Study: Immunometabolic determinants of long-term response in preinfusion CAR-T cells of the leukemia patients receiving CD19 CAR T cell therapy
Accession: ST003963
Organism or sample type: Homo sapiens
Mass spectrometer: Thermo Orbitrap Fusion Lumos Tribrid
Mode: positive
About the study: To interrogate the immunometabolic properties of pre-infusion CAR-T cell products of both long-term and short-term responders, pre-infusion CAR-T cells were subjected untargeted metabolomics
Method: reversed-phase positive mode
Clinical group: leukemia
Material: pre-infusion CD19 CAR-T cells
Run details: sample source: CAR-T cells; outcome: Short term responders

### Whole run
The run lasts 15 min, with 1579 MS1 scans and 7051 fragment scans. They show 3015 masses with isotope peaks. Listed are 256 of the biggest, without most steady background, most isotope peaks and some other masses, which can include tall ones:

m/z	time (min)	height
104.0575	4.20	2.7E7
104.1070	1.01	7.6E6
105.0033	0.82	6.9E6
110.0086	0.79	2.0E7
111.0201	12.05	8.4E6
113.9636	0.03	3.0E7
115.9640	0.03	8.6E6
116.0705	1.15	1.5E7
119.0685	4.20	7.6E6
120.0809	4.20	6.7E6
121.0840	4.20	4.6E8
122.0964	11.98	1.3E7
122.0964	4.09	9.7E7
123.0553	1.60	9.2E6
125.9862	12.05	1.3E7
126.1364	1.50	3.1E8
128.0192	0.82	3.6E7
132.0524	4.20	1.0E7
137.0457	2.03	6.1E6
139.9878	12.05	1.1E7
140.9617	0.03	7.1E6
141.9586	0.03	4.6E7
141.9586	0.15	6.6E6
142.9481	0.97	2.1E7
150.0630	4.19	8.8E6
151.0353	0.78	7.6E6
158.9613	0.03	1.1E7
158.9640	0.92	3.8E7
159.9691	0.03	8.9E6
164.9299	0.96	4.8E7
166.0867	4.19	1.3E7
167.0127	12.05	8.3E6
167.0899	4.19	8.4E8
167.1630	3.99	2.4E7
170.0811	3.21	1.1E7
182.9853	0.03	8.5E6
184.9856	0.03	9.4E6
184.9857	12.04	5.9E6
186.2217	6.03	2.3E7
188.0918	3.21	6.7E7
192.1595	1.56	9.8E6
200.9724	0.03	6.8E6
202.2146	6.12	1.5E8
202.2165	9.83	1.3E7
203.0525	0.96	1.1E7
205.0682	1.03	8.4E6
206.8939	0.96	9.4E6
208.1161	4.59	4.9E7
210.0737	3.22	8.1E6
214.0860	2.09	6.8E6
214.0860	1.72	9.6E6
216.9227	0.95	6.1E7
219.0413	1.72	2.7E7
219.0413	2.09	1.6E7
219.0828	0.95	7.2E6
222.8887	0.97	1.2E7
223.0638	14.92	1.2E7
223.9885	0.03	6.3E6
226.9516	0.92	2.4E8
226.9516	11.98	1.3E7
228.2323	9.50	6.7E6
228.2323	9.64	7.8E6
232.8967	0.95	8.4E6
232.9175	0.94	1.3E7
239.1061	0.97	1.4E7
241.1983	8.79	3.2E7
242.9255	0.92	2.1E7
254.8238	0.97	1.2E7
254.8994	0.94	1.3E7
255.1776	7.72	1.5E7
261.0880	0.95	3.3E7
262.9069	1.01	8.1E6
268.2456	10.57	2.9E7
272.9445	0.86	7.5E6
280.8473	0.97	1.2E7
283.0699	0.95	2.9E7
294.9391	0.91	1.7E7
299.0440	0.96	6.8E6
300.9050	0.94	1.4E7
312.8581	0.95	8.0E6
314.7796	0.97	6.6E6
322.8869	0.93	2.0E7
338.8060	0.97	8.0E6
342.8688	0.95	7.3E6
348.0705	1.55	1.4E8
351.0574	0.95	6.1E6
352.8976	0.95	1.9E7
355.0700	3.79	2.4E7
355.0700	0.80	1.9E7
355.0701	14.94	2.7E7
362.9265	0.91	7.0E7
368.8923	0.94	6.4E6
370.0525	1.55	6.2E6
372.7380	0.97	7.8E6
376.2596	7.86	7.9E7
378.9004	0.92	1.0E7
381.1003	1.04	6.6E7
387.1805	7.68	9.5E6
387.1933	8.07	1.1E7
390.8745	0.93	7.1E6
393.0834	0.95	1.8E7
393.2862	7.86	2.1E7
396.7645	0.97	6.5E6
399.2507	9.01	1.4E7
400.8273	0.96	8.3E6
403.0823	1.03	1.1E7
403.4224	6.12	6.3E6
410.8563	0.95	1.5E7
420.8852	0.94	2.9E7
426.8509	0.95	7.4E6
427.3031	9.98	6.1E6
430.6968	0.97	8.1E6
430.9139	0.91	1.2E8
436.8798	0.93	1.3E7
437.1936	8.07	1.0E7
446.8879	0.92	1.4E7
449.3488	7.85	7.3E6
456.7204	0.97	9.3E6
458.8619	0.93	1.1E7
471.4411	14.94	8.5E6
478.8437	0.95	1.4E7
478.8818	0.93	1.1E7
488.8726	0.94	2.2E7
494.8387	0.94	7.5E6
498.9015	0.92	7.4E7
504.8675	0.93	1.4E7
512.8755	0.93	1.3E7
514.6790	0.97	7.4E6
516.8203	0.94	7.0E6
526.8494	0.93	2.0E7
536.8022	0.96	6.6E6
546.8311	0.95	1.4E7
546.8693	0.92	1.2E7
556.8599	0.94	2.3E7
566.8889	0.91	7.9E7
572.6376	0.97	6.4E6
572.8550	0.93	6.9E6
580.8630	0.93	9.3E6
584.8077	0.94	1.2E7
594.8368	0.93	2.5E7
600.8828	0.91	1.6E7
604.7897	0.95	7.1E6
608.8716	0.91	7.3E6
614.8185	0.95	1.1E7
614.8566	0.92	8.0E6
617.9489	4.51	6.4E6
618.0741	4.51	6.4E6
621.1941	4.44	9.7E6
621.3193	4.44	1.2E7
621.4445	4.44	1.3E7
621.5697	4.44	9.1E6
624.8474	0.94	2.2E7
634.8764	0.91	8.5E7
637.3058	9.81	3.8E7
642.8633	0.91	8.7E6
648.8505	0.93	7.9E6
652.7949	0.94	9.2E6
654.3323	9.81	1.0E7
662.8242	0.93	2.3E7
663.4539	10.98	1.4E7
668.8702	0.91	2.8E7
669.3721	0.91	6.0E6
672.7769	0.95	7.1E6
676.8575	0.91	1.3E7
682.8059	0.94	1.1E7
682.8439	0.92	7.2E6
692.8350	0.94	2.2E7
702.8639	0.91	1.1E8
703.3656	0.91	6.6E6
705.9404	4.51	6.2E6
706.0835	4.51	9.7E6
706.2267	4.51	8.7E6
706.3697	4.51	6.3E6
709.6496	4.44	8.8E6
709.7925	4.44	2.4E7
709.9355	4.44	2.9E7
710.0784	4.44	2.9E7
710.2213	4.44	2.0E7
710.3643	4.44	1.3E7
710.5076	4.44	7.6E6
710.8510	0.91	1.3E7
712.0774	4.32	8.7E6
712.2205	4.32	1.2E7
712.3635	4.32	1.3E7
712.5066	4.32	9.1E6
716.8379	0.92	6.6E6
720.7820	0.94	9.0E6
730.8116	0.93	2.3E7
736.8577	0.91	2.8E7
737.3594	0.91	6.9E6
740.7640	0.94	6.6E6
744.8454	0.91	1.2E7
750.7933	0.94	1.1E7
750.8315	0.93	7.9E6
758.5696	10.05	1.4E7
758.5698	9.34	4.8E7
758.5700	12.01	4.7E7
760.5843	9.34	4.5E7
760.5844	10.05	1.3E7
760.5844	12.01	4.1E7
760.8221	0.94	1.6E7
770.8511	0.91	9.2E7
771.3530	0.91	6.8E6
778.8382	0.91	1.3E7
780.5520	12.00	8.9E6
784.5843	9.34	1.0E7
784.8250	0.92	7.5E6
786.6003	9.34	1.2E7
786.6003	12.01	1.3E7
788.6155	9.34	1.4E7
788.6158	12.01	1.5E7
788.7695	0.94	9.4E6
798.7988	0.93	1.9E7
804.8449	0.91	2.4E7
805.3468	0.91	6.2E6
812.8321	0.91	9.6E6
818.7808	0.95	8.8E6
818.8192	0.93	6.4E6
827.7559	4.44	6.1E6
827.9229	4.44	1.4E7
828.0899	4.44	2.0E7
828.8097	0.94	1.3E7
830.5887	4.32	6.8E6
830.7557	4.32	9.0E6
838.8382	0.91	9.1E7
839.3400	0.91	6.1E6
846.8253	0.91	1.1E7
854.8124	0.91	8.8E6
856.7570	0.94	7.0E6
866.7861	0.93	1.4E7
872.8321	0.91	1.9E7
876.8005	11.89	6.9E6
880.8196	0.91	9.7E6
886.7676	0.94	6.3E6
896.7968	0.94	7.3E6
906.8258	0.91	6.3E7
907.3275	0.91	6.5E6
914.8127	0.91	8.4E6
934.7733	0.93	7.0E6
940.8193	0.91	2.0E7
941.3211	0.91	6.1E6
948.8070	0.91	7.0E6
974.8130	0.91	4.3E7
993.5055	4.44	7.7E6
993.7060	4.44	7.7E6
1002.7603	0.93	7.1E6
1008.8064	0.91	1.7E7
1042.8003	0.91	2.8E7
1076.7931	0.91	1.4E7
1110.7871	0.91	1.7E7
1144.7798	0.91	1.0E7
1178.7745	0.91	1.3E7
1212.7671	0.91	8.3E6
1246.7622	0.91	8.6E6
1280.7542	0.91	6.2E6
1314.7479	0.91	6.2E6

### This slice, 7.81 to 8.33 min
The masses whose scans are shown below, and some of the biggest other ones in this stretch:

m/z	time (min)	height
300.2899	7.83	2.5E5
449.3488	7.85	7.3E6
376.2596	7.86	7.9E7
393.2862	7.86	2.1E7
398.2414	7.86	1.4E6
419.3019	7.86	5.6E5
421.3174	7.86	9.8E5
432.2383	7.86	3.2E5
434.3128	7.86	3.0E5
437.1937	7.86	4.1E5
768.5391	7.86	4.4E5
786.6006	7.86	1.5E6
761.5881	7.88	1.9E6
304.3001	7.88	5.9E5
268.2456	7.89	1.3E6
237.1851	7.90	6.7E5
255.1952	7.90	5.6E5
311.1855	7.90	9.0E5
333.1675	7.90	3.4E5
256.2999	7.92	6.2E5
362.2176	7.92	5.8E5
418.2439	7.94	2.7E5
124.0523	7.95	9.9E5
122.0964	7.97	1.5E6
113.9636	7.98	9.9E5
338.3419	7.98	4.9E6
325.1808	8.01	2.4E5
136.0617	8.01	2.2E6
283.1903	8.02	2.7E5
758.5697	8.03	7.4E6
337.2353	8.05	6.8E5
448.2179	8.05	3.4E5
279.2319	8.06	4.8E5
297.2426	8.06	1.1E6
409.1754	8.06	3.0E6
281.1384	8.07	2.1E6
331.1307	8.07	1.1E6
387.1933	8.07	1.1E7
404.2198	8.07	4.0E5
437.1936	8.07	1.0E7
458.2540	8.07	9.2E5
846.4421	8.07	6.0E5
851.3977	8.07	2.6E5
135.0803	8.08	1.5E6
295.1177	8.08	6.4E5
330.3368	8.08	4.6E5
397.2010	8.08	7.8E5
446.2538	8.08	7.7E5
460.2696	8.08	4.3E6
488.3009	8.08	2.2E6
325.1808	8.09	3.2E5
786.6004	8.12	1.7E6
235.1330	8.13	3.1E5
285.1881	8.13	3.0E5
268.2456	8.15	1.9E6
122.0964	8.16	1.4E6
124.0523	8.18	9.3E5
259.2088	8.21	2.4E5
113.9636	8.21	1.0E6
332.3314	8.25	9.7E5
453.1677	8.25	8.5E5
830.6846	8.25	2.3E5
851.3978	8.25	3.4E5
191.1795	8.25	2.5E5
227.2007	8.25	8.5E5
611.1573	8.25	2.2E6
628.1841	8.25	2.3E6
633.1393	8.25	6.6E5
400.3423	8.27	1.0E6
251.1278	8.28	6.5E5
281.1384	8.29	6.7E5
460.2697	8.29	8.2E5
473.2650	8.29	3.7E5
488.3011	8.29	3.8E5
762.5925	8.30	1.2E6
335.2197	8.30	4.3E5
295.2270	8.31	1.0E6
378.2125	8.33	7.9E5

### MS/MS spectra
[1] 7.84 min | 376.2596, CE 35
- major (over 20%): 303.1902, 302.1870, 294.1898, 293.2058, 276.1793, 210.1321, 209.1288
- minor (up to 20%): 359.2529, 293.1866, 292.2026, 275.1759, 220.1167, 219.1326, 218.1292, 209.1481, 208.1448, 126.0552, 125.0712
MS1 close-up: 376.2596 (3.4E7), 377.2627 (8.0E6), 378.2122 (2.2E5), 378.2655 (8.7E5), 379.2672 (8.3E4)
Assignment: Composition C21H34N3O3+; not identified further. This scan alone may not settle the call. Much of the strong signal is not assigned to this ion.

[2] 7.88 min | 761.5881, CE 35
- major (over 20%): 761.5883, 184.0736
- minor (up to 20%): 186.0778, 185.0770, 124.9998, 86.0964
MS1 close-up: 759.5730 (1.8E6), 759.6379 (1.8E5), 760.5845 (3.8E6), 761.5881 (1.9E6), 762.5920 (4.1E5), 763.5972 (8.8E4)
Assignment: Probably PC 34:1, C42H82NO8P, as [M+H]+. The selected precursor is its M+1 isotope peak.

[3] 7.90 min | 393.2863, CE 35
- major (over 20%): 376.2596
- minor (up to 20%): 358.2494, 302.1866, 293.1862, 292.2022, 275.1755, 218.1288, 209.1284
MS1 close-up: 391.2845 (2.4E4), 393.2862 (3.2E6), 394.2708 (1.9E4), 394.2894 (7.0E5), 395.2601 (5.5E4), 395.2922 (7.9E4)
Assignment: Elutes with scan 1, and the two masses fit one molecule, C21H33N3O3, as [M+H]+ there and [M+NH4]+ here. Tentatively CC(C)(C)C(=O)Nc1cc(NC(=O)C(C)(C)C)cc(NC(=O)C(C)(C)C)c1 (C21H33N3O3, [M+NH4]+). Class: Benzene and substituted derivatives.
Ranked candidates for C21H33N3O3 [M+NH4]+:
  CC(C)(C)C(=O)Nc1cc(NC(=O)C(C)(C)C)cc(NC(=O)C(C)(C)C)c1 (0.66)
  N-[3,5-bis(2-methylbutanoylamino)phenyl]-2-methylbutanamide, CCC(C)C(=O)Nc1cc(NC(=O)C(C)CC)cc(NC(=O)C(C)CC)c1 (0.05)
  none of these (0.29)
Peak formulas, by exact mass:
  376.2596 C21H34N3O3+
  293.1862 C16H25N2O3+
  292.2022 C16H26N3O2+

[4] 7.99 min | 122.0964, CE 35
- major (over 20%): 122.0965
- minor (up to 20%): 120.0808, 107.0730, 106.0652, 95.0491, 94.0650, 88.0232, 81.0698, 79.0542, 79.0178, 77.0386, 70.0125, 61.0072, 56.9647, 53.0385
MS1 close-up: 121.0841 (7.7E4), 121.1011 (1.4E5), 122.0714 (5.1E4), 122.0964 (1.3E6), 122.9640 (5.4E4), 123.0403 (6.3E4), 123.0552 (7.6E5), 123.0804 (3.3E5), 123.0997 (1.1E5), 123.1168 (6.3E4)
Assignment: C8H12N+; most likely C8H11N as [M+H]+. No structure assigned.

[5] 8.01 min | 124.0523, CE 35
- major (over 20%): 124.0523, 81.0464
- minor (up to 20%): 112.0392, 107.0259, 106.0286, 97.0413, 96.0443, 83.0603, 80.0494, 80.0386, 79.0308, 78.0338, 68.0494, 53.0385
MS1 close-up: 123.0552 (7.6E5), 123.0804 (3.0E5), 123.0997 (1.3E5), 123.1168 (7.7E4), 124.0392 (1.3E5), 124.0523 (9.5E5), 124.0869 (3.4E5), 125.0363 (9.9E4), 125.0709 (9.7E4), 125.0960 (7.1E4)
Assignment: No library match. Ranked ion formulas (unconfirmed): C3H11NO2P+, score 0.10. Mass differences fit HCN to 97.0413, HNCO to 81.0464. Fragments with one fitting formula: 96.0443 C5H6NO+, 80.0494 C5H6N+, 53.0385 C4H5+.

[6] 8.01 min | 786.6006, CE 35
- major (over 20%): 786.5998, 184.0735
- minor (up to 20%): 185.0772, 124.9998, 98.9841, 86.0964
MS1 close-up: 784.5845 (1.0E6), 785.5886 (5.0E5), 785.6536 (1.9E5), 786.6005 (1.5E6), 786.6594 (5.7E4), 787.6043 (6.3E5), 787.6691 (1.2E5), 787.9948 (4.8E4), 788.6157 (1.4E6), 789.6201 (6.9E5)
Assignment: Lipid: PC 36:2 (C44H84NO8P, [M+H]+).
Peak formulas, by exact mass:
  786.5998 precursor
  184.0735 C5H15NO4P+
  124.9998 C2H6O4P+
  86.0964 C5H12N+

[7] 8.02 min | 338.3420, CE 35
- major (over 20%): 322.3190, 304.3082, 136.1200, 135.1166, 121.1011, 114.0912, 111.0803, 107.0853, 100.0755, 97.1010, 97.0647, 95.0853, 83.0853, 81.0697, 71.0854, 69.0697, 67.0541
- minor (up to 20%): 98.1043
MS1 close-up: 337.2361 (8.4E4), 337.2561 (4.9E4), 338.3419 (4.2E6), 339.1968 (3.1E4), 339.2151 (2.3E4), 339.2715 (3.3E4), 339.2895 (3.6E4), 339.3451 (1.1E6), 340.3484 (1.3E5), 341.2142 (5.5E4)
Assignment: C22H44NO+; most likely C22H43NO as [M+H]+. No structure assigned.
Peak formulas, by exact mass:
  135.1166 C10H15+
  121.1011 C9H13+
  114.0912 C6H12NO+
  111.0803 C7H11O+
  107.0853 C8H11+
  100.0755 C5H10NO+
  97.1010 C7H13+
  97.0647 C6H9O+
  95.0853 C7H11+
  83.0853 C6H11+
  81.0697 C6H9+
  71.0854 C5H11+
  69.0697 C5H9+
  67.0541 C5H7+

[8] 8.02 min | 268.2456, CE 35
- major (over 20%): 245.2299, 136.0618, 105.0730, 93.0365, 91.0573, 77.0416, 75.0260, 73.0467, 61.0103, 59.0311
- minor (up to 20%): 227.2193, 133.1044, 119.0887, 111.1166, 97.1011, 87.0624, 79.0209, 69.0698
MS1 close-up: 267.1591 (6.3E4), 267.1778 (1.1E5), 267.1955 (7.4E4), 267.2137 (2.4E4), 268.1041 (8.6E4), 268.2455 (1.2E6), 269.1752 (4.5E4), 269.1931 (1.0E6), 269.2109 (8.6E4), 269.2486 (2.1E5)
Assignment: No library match. Formula: undetermined.

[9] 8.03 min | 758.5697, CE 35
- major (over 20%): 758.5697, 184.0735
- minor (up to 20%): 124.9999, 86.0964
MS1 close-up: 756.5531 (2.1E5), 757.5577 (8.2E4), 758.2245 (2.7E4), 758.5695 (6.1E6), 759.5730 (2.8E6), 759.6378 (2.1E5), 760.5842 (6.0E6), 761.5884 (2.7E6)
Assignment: [M+H]+ of PC 34:2, C42H80NO8P.
Peak formulas, by exact mass:
  758.5697 precursor
  184.0735 C5H15NO4P+
  124.9999 C2H6O4P+
  86.0964 C5H12N+

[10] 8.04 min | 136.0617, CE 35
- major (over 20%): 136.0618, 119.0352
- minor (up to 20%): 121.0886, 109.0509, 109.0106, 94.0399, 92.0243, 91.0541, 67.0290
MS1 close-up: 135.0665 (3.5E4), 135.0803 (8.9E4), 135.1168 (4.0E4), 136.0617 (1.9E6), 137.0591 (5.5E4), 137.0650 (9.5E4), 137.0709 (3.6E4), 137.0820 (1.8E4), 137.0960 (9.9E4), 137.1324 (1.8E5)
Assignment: Level 2: Adenine | C5H5N5 | [M+H]+ | Nc1ncnc2[nH]cnc12. Class: Organoheterocyclic compounds / Imidazopyrimidines.
Peak formulas, by exact mass:
  136.0618 precursor
  119.0352 C5H3N4+
  109.0509 C4H5N4+
  94.0399 C4H4N3+
  92.0243 C4H2N3+
  67.0290 C3H3N2+

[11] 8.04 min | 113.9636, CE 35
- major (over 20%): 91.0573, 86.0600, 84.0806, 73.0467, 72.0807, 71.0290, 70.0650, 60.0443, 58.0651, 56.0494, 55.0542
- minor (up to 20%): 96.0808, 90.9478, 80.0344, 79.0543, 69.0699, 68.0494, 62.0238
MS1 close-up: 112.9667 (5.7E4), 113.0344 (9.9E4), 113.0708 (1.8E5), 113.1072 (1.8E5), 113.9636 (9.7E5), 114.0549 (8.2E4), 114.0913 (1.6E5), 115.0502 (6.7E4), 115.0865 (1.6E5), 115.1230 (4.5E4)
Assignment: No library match. Formula: undetermined.

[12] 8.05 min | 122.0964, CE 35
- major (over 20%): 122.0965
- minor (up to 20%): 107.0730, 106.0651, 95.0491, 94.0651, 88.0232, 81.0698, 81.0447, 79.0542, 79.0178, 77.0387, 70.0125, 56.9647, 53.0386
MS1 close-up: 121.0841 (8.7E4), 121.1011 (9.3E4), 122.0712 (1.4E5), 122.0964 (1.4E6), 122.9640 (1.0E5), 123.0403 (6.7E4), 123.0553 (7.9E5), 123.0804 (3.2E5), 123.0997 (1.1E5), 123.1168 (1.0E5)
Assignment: C8H12N+; most likely C8H11N as [M+H]+. No structure assigned.

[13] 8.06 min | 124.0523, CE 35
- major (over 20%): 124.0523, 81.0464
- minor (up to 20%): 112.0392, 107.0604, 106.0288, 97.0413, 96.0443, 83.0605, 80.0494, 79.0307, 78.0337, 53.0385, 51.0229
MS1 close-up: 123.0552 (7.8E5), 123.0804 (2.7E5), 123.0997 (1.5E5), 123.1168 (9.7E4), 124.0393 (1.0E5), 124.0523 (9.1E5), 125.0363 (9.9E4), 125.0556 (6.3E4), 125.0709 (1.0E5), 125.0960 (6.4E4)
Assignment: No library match. Ranked ion formulas (unconfirmed): C3H11NO2P+, score 0.13. Mass differences fit HCN to 97.0413, HNCO to 81.0464. Fragments with one fitting formula: 96.0443 C5H6NO+, 80.0494 C5H6N+, 53.0385 C4H5+.

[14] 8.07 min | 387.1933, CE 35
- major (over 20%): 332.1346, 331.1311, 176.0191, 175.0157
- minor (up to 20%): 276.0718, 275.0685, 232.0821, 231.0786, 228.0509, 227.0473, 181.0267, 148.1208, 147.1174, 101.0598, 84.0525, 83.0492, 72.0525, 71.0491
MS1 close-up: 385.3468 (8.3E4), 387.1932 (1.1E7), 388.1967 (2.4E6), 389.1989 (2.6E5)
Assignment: Ion formula probably C21H27N2O5+. This scan alone may not settle the call.

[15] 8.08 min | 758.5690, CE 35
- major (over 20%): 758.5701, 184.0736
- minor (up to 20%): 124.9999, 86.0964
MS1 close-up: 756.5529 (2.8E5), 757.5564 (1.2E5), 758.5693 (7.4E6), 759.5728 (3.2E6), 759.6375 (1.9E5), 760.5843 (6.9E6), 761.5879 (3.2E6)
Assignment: [M+H]+ of PC 34:2, C42H80NO8P.
Peak formulas, by exact mass:
  758.5701 precursor
  184.0736 C5H15NO4P+
  124.9999 C2H6O4P+
  86.0964 C5H12N+

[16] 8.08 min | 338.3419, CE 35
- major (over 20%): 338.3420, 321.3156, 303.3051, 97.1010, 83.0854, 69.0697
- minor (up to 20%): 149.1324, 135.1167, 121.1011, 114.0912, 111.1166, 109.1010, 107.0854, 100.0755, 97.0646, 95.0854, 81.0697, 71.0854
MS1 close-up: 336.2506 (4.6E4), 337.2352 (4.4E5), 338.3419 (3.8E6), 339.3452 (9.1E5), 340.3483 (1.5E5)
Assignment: Lipid FA 22:1 amide (C22H43NO, [M+H]+), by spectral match. Double-bond position and branching are not determined. (fatty acid amide).
Peak formulas, by exact mass:
  338.3420 precursor
  321.3156 C22H41O+
  303.3051 C22H39+
  149.1324 C11H17+
  135.1167 C10H15+
  121.1011 C9H13+
  114.0912 C6H12NO+
  111.1166 C8H15+
  109.1010 C8H13+
  107.0854 C8H11+
  100.0755 C5H10NO+
  97.1010 C7H13+
  97.0646 C6H9O+
  95.0854 C7H11+
  83.0854 C6H11+
  81.0697 C6H9+
  71.0854 C5H11+
  69.0697 C5H9+

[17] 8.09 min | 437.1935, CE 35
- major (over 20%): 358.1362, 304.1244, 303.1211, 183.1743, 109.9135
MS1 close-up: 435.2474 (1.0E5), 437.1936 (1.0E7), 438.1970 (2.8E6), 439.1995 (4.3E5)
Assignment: Composition C24H30NaO6+; not identified further. This scan alone may not settle the call.

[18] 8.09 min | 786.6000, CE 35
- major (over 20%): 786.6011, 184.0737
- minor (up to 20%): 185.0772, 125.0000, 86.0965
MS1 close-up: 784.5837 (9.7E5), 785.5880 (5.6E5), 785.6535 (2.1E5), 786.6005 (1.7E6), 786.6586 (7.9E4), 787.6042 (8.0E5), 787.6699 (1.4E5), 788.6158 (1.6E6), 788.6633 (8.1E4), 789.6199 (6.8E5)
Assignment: Composition C44H85NO8P+; not identified further. Class: Glycerophospholipids.
Peak formulas, by exact mass:
  786.6011 precursor
  184.0737 C5H15NO4P+
  125.0000 C2H6O4P+
  86.0965 C5H12N+

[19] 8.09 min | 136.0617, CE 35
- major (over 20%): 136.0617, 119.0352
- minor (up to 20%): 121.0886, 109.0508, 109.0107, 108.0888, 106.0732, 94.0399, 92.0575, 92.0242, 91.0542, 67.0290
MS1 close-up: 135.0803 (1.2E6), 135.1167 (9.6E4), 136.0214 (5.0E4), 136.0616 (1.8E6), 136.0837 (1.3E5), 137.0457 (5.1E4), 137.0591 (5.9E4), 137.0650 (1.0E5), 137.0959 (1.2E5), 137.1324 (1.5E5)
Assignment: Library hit: Adenine; C5H5N5; [M+H]+; Nc1ncnc2[nH]cnc12. Isomers are not excluded. Class: Organoheterocyclic compounds / Imidazopyrimidines.
Peak formulas, by exact mass:
  136.0617 precursor
  119.0352 C5H3N4+
  109.0508 C4H5N4+
  94.0399 C4H4N3+
  92.0242 C4H2N3+
  67.0290 C3H3N2+

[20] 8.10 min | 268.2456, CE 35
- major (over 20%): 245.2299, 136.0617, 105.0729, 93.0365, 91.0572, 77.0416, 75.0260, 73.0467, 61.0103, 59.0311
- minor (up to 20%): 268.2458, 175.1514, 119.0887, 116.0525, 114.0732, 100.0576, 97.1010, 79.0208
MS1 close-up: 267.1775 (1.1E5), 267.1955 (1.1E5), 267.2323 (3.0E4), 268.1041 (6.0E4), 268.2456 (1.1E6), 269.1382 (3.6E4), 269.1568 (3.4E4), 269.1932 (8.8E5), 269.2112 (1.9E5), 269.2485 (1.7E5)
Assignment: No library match. Formula: undetermined.

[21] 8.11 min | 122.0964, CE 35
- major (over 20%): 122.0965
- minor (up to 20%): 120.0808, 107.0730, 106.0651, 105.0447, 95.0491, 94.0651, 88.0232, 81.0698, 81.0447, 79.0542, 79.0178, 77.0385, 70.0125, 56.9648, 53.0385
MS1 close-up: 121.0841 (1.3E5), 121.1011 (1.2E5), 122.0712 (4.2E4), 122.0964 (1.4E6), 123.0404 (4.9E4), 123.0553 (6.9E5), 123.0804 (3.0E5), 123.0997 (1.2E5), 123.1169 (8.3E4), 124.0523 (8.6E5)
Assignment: Composition C8H12N+; not identified further. Class: Pyridines and derivatives.
Peak formulas, by exact mass:
  122.0965 precursor
  107.0730 C7H9N+•
  106.0651 C7H8N+
  94.0651 C6H8N+
  81.0698 C6H9+
  79.0542 C6H7+
  77.0385 C6H5+
  53.0385 C4H5+

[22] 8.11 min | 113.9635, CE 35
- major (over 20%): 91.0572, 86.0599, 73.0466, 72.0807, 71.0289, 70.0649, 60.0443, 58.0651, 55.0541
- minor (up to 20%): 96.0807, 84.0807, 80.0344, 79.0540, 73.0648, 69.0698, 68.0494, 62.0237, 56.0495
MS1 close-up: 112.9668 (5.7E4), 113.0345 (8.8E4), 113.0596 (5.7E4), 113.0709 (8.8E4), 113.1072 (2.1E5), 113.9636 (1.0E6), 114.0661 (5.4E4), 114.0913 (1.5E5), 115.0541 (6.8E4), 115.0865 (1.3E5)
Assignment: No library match. Formula: undetermined.

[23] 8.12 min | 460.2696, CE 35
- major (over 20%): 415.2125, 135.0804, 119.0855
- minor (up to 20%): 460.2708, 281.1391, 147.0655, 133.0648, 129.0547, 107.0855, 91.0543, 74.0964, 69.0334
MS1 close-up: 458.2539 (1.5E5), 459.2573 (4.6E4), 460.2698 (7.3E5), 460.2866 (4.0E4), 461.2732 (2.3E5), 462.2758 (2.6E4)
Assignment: Level 4: C26H38NO6+.
Peak formulas, by exact mass:
  460.2708 precursor
  415.2125 C24H31O6+
  281.1391 C15H21O5+
  135.0804 C9H11O+
  119.0855 C9H11+
  107.0855 C8H11+
  74.0964 C4H12N+

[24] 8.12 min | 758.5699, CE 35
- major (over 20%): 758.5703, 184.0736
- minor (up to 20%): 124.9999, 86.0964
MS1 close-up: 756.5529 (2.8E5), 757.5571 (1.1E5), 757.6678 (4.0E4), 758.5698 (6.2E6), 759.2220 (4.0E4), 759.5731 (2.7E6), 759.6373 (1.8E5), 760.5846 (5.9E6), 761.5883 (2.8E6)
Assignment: [M+H]+ of PC 34:2, C42H80NO8P.
Peak formulas, by exact mass:
  758.5703 precursor
  184.0736 C5H15NO4P+
  124.9999 C2H6O4P+
  86.0964 C5H12N+

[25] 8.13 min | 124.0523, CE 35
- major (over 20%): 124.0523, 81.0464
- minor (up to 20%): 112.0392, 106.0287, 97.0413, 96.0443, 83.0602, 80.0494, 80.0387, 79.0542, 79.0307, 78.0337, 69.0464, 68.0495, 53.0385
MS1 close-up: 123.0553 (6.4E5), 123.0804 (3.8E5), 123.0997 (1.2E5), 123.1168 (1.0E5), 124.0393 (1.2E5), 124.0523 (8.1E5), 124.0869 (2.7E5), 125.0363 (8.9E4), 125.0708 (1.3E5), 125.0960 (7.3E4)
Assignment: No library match. Ranked ion formulas (unconfirmed): C3H11NO2P+, score 0.11. Mass differences fit HCN to 97.0413, HNCO to 81.0464. Fragments with one fitting formula: 96.0443 C5H6NO+, 80.0494 C5H6N+, 53.0385 C4H5+.

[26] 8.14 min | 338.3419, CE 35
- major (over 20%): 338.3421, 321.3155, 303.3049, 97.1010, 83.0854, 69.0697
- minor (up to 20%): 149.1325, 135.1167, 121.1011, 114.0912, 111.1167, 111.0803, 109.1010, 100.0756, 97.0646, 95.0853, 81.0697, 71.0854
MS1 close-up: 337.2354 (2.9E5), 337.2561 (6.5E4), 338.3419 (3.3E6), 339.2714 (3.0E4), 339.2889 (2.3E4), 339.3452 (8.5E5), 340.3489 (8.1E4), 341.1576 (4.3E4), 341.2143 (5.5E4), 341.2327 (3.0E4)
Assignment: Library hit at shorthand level: FA 22:1 amide | C22H43NO | [M+H]+. Double-bond position and branching are not determined. Compound class: fatty acid amide.
Peak formulas, by exact mass:
  338.3421 precursor
  321.3155 C22H41O+
  303.3049 C22H39+
  149.1325 C11H17+
  135.1167 C10H15+
  121.1011 C9H13+
  114.0912 C6H12NO+
  111.1167 C8H15+
  111.0803 C7H11O+
  109.1010 C8H13+
  100.0756 C5H10NO+
  97.1010 C7H13+
  97.0646 C6H9O+
  95.0853 C7H11+
  83.0854 C6H11+
  81.0697 C6H9+
  71.0854 C5H11+
  69.0697 C5H9+

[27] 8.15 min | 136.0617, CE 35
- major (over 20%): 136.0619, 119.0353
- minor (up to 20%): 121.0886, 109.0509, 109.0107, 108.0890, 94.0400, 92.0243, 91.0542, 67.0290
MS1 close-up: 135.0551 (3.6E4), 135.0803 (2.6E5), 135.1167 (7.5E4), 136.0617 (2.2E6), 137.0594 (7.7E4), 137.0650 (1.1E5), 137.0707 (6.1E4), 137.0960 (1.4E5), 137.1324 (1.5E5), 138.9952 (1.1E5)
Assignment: Level 2: Adenine | C5H5N5 | [M+H]+ | c12nc[nH]c1ncnc2N A positional isomer or stereoisomer could give the same spectrum. (Imidazopyrimidines).
Peak formulas, by exact mass:
  136.0619 precursor
  119.0353 C5H3N4+
  109.0509 C4H5N4+
  94.0400 C4H4N3+
  92.0243 C4H2N3+
  67.0290 C3H3N2+

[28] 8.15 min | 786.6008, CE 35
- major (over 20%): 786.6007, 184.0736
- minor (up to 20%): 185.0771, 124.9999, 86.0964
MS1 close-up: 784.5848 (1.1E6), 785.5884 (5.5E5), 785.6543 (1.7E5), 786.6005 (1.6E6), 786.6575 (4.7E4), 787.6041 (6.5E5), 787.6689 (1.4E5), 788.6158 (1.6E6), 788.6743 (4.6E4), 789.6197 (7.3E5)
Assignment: Composition C44H85NO8P+; not identified further. Class: Glycerophospholipids.
Peak formulas, by exact mass:
  786.6007 precursor
  184.0736 C5H15NO4P+
  124.9999 C2H6O4P+
  86.0964 C5H12N+

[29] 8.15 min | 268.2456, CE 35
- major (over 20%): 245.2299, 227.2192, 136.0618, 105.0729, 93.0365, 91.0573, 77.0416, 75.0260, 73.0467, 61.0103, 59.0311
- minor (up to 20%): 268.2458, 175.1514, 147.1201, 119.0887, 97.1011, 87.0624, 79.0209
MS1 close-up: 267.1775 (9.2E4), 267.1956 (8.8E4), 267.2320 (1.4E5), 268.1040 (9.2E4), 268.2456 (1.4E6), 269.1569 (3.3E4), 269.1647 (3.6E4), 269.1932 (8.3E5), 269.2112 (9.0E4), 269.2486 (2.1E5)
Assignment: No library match. Formula: undetermined.

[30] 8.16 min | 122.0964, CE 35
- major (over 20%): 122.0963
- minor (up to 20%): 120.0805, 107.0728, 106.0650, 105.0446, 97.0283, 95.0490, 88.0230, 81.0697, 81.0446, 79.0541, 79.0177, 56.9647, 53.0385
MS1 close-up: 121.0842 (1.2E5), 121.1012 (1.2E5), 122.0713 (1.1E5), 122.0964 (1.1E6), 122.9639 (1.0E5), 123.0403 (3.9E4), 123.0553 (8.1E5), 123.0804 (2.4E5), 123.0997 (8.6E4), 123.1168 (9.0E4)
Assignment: C8H12N+; most likely C8H11N as [M+H]+. No structure assigned.

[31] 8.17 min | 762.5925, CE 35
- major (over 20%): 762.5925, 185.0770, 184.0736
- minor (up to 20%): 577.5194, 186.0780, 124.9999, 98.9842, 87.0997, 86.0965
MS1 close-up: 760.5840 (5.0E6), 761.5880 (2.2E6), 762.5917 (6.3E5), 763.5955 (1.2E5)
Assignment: Probably PC 34:1, C42H82NO8P, as [M+H]+. The selected precursor is its M+2 isotope peak.

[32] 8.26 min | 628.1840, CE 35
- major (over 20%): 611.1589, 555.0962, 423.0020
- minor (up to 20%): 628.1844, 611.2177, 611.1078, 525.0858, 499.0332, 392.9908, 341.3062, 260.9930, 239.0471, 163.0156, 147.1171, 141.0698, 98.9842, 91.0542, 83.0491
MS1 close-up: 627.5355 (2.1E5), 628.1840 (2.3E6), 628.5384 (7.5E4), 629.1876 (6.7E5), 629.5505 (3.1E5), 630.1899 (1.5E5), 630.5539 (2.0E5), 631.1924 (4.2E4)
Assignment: Formula only (level 4): C25H35NO16, [M+Na]+.
Peak formulas, by exact mass:
  628.1844 precursor
  611.1589 C25H32NaO16+
  555.0962 C21H24NaO16+
  499.0332 C17H16NaO16+
  423.0020 C11H12NaO16+
  147.1171 C11H15+
  83.0491 C5H7O+

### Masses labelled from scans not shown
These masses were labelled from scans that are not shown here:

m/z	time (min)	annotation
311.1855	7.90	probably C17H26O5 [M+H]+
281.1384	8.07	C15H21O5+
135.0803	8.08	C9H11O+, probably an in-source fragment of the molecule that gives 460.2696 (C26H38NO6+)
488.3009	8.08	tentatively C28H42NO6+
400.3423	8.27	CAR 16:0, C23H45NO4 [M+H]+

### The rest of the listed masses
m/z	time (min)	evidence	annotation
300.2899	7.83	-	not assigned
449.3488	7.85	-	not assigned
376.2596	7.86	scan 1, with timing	probably [M+H]+ of the molecule that gives 393.2862 (C21H33N3O3), usually a lab contaminant
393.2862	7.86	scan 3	tentatively CC(C)(C)C(=O)Nc1cc(NC(=O)C(C)(C)C)cc(NC(=O)C(C)(C)C)c1, C21H33N3O3 [M+NH4]+, usually a lab contaminant
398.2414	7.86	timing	probably [M+Na]+ of the molecule that gives 393.2862 (C21H33N3O3), usually a lab contaminant
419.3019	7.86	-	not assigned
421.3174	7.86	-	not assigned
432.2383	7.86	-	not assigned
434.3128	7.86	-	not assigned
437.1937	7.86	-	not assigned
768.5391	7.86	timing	probably [2M+NH4]+ of the molecule that gives 393.2862 (C21H33N3O3), usually a lab contaminant
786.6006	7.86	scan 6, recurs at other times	PC 36:2, C44H84NO8P [M+H]+ (perhaps background, or a peak's tail)
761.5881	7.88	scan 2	perhaps an isotope peak of C42H83NO8P+
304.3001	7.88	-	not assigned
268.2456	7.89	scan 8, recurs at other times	not assigned (perhaps background, or a peak's tail)
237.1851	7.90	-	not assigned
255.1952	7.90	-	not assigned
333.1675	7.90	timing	probably [M+Na]+ of the molecule that gives 311.1855 (C17H26O5)
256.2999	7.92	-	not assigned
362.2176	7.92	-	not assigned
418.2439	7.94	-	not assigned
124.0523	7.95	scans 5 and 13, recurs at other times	not assigned (perhaps background, or a peak's tail)
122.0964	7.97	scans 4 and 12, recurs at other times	probably C8H11N [M+H]+ (perhaps background, or a peak's tail)
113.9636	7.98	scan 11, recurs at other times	not assigned (perhaps background, or a peak's tail)
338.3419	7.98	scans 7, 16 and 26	putatively FA 22:1 amide, C22H43NO [M+H]+, usually a lab contaminant
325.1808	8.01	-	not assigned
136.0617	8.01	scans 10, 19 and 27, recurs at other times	putatively Adenine, C5H5N5 [M+H]+ (perhaps background, or a peak's tail)
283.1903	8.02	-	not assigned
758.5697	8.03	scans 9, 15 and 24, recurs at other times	PC 34:2, C42H80NO8P [M+H]+ (perhaps background, or a peak's tail)
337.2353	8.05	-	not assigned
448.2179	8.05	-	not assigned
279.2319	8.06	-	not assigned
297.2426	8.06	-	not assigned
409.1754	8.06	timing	probably [M+Na]+ of the molecule that gives 387.1933 (tentatively C21H26N2O5)
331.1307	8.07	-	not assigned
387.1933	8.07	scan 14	tentatively C21H27N2O5+, which with 409.1754 and 404.2198 fits [M+H]+ of C21H26N2O5
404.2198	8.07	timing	probably [M+NH4]+ of the molecule that gives 387.1933 (tentatively C21H26N2O5)
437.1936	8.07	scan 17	probably C24H30NaO6+, which with 851.3977 and 846.4421 fits [M+Na]+ of C24H30O6
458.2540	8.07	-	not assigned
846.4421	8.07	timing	probably [2M+NH4]+ of the molecule that gives 437.1936 (C24H30O6)
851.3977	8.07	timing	probably [2M+Na]+ of the molecule that gives 437.1936 (C24H30O6)
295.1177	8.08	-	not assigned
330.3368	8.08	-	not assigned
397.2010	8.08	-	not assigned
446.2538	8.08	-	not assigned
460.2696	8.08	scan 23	C26H38NO6+
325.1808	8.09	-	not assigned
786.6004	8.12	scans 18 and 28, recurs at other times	C44H85NO8P+ (perhaps background, or a peak's tail)
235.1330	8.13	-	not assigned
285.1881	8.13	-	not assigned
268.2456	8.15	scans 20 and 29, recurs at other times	not assigned (perhaps background, or a peak's tail)
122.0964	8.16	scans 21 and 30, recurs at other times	probably C8H11N [M+H]+ (perhaps background, or a peak's tail)
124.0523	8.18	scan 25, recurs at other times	not assigned (perhaps background, or a peak's tail)
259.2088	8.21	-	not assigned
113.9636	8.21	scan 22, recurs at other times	not assigned (perhaps background, or a peak's tail)
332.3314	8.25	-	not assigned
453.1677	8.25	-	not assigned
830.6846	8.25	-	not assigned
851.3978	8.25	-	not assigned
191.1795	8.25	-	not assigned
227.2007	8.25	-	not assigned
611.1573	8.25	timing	probably an in-source fragment of the molecule that gives 628.1841 (C25H35NO16)
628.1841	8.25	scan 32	probably C25H35NO16 [M+Na]+
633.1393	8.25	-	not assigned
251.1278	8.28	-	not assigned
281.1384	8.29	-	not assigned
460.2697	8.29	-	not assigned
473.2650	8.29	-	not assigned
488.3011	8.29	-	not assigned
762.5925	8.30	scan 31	perhaps an isotope peak of C42H83NO8P+
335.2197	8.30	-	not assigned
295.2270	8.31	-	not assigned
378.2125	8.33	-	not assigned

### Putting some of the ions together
- At 7.86 min, 4 masses probably come from one molecule, tentatively CC(C)(C)C(=O)Nc1cc(NC(=O)C(C)(C)C)cc(NC(=O)C(C)(C)C)c1 (C21H33N3O3), usually a lab contaminant: 393.2862 [M+NH4]+, 376.2596 [M+H]+, 398.2414 [M+Na]+ and 768.5391 [2M+NH4]+.
- At 7.90 min, 2 masses probably come from one molecule, C17H26O5: 311.1855 [M+H]+ and 333.1675 [M+Na]+.
- At 8.07 min, 3 masses probably come from one molecule, C21H26N2O5: 387.1933 [M+H]+, 409.1754 [M+Na]+ and 404.2198 [M+NH4]+.
- At 8.07 min, 3 masses probably come from one molecule, C24H30O6: 437.1936 [M+Na]+, 851.3977 [2M+Na]+ and 846.4421 [2M+NH4]+.
- At 8.25 min, 2 masses probably come from one molecule, C25H35NO16: 628.1841 [M+Na]+ and 611.1573 fragment.